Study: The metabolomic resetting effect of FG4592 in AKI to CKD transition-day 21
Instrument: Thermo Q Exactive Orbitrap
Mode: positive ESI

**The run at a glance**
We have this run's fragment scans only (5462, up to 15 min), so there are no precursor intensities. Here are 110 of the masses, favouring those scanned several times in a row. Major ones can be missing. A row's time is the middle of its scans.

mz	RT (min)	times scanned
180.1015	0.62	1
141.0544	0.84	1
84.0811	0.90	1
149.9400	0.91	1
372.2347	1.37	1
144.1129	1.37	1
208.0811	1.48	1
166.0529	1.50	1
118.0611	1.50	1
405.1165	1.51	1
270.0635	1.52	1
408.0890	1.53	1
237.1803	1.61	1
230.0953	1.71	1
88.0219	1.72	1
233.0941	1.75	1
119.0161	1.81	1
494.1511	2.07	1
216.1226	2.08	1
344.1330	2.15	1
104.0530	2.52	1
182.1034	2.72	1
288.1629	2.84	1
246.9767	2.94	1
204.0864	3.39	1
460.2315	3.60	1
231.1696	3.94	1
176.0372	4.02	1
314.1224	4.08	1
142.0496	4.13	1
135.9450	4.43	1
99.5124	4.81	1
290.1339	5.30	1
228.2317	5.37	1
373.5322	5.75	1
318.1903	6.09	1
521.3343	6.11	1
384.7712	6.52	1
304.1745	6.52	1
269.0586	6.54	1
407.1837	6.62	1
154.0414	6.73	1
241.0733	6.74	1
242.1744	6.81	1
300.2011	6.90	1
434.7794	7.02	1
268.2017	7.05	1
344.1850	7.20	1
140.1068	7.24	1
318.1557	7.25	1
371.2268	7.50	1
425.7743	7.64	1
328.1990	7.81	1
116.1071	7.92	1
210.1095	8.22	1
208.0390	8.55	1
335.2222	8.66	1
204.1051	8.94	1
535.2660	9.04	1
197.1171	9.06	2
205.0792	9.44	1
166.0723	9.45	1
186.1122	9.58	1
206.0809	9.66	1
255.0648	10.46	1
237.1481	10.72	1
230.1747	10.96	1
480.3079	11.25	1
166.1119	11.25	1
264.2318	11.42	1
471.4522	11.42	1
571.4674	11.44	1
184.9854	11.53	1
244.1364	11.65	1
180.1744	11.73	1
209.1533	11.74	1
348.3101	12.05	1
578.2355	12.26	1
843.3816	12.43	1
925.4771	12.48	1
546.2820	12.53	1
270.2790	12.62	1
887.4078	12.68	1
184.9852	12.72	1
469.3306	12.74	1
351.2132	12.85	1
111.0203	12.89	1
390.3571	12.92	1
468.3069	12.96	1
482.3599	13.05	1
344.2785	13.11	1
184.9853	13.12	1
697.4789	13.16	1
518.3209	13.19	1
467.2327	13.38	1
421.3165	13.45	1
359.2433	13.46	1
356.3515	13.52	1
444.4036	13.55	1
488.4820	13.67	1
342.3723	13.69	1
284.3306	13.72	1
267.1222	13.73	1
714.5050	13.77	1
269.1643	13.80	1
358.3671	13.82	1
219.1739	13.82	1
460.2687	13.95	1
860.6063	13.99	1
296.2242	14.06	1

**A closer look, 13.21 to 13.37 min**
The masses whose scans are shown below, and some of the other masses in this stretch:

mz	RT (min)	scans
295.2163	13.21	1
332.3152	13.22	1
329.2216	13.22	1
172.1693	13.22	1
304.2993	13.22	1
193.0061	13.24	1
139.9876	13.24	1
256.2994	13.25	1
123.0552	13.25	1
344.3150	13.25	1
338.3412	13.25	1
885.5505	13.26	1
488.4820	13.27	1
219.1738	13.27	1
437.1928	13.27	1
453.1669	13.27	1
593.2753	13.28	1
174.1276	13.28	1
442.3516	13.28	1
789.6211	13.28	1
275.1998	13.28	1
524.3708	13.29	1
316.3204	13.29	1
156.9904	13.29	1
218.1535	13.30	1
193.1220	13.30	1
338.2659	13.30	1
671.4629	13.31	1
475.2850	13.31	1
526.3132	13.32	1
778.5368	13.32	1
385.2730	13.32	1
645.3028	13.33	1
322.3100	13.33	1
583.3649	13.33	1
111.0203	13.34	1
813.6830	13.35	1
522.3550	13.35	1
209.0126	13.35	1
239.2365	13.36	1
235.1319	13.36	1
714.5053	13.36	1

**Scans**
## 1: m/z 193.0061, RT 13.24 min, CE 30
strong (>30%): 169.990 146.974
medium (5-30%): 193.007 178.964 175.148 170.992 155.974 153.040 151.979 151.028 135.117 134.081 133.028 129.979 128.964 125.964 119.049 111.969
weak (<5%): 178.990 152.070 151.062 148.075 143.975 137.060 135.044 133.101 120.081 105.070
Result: Likely metal adduct ion. Estimated probability 0.70. The spectrum may be mixed.

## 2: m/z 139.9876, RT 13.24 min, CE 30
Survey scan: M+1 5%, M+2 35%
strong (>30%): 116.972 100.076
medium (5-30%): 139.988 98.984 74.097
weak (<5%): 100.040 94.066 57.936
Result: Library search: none. Formula: undetermined.

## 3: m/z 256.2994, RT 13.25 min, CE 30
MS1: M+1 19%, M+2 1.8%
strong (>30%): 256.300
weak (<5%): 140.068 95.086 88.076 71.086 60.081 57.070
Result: Composition C17H38N+; not identified further. Estimated probability 0.99.
Annotated peaks:
- 256.300 C17H38N+ (precursor)
- 71.086 C5H11+
- 60.081 C3H10N+
- 57.070 C4H9+

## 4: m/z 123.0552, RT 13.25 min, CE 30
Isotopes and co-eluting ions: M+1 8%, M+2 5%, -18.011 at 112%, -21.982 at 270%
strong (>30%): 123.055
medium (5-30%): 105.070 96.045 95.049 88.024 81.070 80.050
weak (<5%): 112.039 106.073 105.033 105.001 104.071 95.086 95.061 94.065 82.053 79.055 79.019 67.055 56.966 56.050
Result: [M+H]+ of C6H6N2O; best candidate, uncertain: Nicotinamide, NC(=O)c1cccnc1.

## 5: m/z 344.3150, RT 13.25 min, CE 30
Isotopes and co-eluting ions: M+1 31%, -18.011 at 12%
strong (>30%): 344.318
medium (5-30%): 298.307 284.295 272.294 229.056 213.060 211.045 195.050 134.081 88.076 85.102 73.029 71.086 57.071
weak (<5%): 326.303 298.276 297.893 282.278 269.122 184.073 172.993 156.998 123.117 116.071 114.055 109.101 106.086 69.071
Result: Composition C20H42NO3+; not identified further. Estimated probability 0.96.
Annotated peaks:
- 344.318 C20H42NO3+ (precursor)
- 284.295 C18H38NO+ loss of C2H4O2
- 134.081 C5H12NO3+
- 123.117 C9H15+
- 116.071 C5H10NO2+
- 114.055 C5H8NO2+
- 109.101 C8H13+
- 106.086 C4H12NO2+
- 88.076 C4H10NO+
- 85.102 C6H13+
- 73.029 C3H5O2+
- 71.086 C5H11+
- 69.071 C5H9+
- 57.071 C4H9+

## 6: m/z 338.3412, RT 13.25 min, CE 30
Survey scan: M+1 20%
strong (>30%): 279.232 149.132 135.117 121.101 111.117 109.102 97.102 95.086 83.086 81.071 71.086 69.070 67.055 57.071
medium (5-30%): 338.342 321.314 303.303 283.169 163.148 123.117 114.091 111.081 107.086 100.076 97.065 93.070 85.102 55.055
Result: Composition C22H44NO+; not identified further. Estimated probability 1.00.
Annotated peaks:
- 338.342 C22H44NO+ (precursor)
- 163.148 C12H19+
- 149.132 C11H17+
- 135.117 C10H15+
- 123.117 C9H15+
- 121.101 C9H13+
- 114.091 C6H12NO+
- 111.117 C8H15+
- 111.081 C7H11O+
- 109.102 C8H13+
- 107.086 C8H11+
- 100.076 C5H10NO+
- 97.102 C7H13+
- 97.065 C6H9O+
- 95.086 C7H11+
- 93.070 C7H9+
- 85.102 C6H13+
- 83.086 C6H11+
- 81.071 C6H9+
- 71.086 C5H11+
- 69.070 C5H9+
- 67.055 C5H7+
- 57.071 C4H9+
- 55.055 C4H7+

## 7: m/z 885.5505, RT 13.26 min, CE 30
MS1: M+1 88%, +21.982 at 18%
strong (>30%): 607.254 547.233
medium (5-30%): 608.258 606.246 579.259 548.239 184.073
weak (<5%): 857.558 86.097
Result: Tentatively Pheophytin-b, C=Cc1c(C)c2cc3nc(c4c5[nH]c(cc6nc(cc1[nH]2)C(C=O)=C6CC)c(C)c5C(=O)C4C(=O)OC)C(CCC(=O)OCC=C(C)CCCC(C)CCCC(C)CCCC(C)C)C3C or a related isomer (C55H72N4O6, [M+H]+). Estimated probability 0.64.
Annotated peaks:
- 607.254 C35H35N4O6+
- 606.246 C35H34N4O6+•
- 547.233 C33H31N4O4+

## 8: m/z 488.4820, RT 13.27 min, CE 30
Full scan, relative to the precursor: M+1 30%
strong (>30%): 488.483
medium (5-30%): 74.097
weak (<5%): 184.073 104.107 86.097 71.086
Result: Tentative composition C33H62NO+. Estimated probability 0.62.
Annotated peaks:
- 488.483 C33H62NO+ (precursor)
- 104.107 C5H14NO+
- 86.097 C5H12N+
- 74.097 C4H12N+
- 71.086 C5H11+

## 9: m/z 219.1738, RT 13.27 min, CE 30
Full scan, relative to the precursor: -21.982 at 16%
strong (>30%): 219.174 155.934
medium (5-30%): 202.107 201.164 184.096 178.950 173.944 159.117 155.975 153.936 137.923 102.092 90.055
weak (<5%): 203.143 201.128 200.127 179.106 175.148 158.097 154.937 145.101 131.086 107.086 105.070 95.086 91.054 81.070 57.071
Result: Tentative composition C15H23O+. This scan alone may not settle the call.

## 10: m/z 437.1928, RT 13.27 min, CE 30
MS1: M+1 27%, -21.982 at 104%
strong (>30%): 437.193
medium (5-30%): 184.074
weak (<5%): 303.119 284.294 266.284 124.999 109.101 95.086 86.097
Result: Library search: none. Formula: undetermined. Small ions: 109.101 C8H13+, 95.086 C7H11+, 86.097 C5H12N+.

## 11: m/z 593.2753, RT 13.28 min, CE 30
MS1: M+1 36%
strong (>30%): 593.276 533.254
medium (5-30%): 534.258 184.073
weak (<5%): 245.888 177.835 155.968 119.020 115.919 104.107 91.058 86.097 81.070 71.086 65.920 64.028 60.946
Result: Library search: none. Formula candidates: C33H39F2N4O2S+, score 0.18. Small ions: 104.107 C5H14NO+, 81.070 C6H9+, 71.086 C5H11+.

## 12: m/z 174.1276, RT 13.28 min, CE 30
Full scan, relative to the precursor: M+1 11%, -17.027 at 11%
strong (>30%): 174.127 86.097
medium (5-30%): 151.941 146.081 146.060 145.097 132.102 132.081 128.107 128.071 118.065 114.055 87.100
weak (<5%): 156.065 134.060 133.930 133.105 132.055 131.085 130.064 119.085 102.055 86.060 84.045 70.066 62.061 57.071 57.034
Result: Tentative composition C12H16N+.

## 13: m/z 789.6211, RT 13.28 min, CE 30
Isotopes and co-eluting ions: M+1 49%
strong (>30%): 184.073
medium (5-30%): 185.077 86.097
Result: Likely the lipid PC 36:1 (C44H86NO8P, [M+H]+). The selected precursor is its M+1 isotope peak. Estimated probability 0.83.

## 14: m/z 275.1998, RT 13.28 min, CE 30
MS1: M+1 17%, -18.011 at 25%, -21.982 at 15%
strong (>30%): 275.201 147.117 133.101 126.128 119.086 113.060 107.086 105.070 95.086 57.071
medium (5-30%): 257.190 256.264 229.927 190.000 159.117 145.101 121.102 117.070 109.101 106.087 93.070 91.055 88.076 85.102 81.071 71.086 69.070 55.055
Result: Composition C18H27O2+; not identified further. Estimated probability 1.00.
Annotated peaks:
- 275.201 C18H27O2+ (precursor)
- 257.190 C18H25O+ loss of H2O
- 159.117 C12H15+
- 147.117 C11H15+
- 145.101 C11H13+
- 133.101 C10H13+
- 121.102 C9H13+
- 119.086 C9H11+
- 117.070 C9H9+
- 113.060 C6H9O2+
- 109.101 C8H13+
- 107.086 C8H11+
- 105.070 C8H9+
- 95.086 C7H11+
- 93.070 C7H9+
- 91.055 C7H7+
- 85.102 C6H13+
- 81.071 C6H9+
- 71.086 C5H11+
- 69.070 C5H9+
- 57.071 C4H9+
- 55.055 C4H7+

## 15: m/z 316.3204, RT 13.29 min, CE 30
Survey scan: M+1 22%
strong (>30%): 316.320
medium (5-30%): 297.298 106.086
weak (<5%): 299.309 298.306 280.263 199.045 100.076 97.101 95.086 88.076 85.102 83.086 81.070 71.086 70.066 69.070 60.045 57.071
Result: Composition C19H42NO2+; not identified further. Estimated probability 0.95.
Annotated peaks:
- 316.320 C19H42NO2+ (precursor)
- 97.101 C7H13+
- 95.086 C7H11+
- 85.102 C6H13+
- 83.086 C6H11+
- 81.070 C6H9+
- 71.086 C5H11+
- 69.070 C5H9+
- 57.071 C4H9+

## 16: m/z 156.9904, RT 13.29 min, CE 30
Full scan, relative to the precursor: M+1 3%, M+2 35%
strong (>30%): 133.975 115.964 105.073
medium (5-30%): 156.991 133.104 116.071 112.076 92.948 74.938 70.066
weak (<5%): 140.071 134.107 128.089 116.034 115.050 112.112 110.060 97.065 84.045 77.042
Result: Likely inorganic or metal-containing ion. This scan alone may not settle the call. Estimated probability 0.78.

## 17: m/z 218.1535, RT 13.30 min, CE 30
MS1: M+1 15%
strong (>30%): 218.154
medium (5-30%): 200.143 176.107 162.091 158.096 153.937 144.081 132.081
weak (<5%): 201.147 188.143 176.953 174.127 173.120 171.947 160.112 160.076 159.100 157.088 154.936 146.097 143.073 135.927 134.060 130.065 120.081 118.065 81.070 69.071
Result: Ion C14H20NO+, likely [M+H]+ of C14H19NO; structure open. Estimated probability 0.87.
Annotated peaks:
- 218.154 C14H20NO+ (precursor)
- 200.143 C14H18N+ loss of H2O
- 188.143 C13H18N+ loss of CH2O
- 176.107 C11H14NO+ loss of C3H6
- 174.127 C12H16N+ loss of C2H4O
- 173.120 C12H15N+•
- 162.091 C10H12NO+ loss of C4H8
- 160.076 C10H10NO+ loss of C4H10
- 158.096 C11H12N+ loss of C3H8O
- 144.081 C10H10N+ loss of C4H10O
- 134.060 C8H8NO+ loss of C6H12
- 132.081 C9H10N+ loss of C5H10O
- 130.065 C9H8N+ loss of C5H12O
- 120.081 C8H10N+ loss of C6H10O

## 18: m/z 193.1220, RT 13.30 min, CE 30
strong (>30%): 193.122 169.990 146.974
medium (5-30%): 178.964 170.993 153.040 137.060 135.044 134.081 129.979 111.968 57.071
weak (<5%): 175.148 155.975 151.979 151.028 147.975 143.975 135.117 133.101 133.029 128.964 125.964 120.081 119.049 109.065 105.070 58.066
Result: Ion C12H17O2+, likely [M+H]+ of C12H16O2; structure open. The spectrum may be mixed.

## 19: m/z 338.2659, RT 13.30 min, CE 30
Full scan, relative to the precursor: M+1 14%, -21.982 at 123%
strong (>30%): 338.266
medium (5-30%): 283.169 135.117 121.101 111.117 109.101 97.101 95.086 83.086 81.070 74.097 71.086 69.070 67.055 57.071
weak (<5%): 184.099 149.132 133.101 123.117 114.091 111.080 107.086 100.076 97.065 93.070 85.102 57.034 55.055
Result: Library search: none. Formula candidates: C18H37NNaO3+, score 0.15. Small ions: 135.117 C10H15+, 133.101 C10H13+, 123.117 C9H15+, 121.101 C9H13+, 114.091 C6H12NO+, 111.117 C8H15+, 111.080 C7H11O+, 109.101 C8H13+, 107.086 C8H11+, 100.076 C5H10NO+, 97.101 C7H13+, 97.065 C6H9O+, 95.086 C7H11+, 93.070 C7H9+, 85.102 C6H13+, 83.086 C6H11+, 81.070 C6H9+, 74.097 C4H12N+, 71.086 C5H11+, 69.070 C5H9+, 67.055 C5H7+.

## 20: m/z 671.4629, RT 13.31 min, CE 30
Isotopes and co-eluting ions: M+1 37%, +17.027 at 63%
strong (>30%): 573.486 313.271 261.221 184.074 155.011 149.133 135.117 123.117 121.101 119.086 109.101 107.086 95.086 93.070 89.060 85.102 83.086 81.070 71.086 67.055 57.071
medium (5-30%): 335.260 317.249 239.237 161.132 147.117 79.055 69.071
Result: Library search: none. Formula candidates: C37H68O8P+, score 0.79. Top candidate: [M+H]+ of C37H67O8P. Assuming C37H68O8P+: assigned ions: 317.249 C21H33O2+, 261.221 C18H29O+, 239.237 C16H31O+, 161.132 C12H17+, 155.011 C3H8O5P+, 149.133 C11H17+, 147.117 C11H15+, 135.117 C10H15+, 123.117 C9H15+, 121.101 C9H13+, 119.086 C9H11+, 109.101 C8H13+, 107.086 C8H11+, 95.086 C7H11+, 93.070 C7H9+, 85.102 C6H13+, 83.086 C6H11+, 81.070 C6H9+, 79.055 C6H7+, 71.086 C5H11+, 69.071 C5H9+, 67.055 C5H7+, 57.071 C4H9+.

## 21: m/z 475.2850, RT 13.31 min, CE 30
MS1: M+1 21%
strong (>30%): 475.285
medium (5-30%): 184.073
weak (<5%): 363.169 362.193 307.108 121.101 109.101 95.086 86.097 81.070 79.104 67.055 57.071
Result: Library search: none. Formula: undetermined. Small ions: 121.101 C9H13+, 109.101 C8H13+, 95.086 C7H11+, 81.070 C6H9+, 67.055 C5H7+.

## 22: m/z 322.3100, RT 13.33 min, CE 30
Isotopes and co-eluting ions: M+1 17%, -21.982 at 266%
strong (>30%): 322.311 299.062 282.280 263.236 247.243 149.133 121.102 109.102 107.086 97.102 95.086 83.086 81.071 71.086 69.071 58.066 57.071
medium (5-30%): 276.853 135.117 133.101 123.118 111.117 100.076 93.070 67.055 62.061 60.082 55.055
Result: Composition C21H40NO+; not identified further. Another ion of the same compound would help confirm this. Estimated probability 0.95.
Annotated peaks:
- 322.311 C21H40NO+ (precursor)
- 282.280 C18H36NO+ loss of C3H4
- 247.243 C18H31+ loss of C3H9NO
- 149.133 C11H17+
- 135.117 C10H15+
- 133.101 C10H13+
- 123.118 C9H15+
- 121.102 C9H13+
- 111.117 C8H15+
- 109.102 C8H13+
- 107.086 C8H11+
- 100.076 C5H10NO+
- 97.102 C7H13+
- 95.086 C7H11+
- 93.070 C7H9+
- 83.086 C6H11+
- 81.071 C6H9+
- 71.086 C5H11+
- 69.071 C5H9+
- 67.055 C5H7+
- 62.061 C2H8NO+
- 60.082 C3H10N+
- 58.066 C3H8N+
- 57.071 C4H9+
- 55.055 C4H7+

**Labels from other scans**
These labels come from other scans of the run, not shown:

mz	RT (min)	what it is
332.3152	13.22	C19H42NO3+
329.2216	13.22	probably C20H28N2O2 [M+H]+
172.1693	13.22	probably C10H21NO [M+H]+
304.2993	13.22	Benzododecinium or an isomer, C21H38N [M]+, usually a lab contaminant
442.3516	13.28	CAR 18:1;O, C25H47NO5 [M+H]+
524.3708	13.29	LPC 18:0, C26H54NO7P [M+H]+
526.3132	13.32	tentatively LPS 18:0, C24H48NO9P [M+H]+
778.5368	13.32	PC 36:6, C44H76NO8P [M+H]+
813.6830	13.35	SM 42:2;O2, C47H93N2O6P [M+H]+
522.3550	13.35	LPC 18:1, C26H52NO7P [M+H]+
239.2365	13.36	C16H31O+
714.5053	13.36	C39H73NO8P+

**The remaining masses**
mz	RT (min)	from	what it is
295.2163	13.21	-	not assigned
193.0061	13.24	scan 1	probably a metal adduct ion
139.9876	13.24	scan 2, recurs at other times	not assigned (perhaps background, or a peak's tail)
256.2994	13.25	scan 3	C17H38N+
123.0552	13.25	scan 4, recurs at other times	tentatively Nicotinamide, C6H6N2O [M+H]+ (perhaps background, or a peak's tail)
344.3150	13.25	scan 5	C20H42NO3+
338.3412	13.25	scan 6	C22H44NO+
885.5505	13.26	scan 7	tentatively Pheophytin-b or an isomer, C55H72N4O6 [M+H]+
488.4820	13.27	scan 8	tentatively C33H62NO+
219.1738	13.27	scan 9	tentatively C15H23O+
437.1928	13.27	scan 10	not assigned
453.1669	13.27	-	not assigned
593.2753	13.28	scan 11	not assigned
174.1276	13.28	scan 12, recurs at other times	tentatively C12H16N+ (perhaps background, or a peak's tail)
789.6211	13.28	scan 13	perhaps an isotope peak of C44H87NO8P+
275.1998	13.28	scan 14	C18H27O2+
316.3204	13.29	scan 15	C19H42NO2+
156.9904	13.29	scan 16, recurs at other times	probably an inorganic or metal-containing ion (perhaps background, or a peak's tail)
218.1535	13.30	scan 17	probably C14H19NO [M+H]+
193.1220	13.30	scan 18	probably C12H16O2 [M+H]+ (the spectrum may be mixed)
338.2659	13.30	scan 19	not assigned
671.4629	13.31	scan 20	not assigned
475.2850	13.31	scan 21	not assigned
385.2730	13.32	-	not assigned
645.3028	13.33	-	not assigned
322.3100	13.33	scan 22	probably C21H40NO+
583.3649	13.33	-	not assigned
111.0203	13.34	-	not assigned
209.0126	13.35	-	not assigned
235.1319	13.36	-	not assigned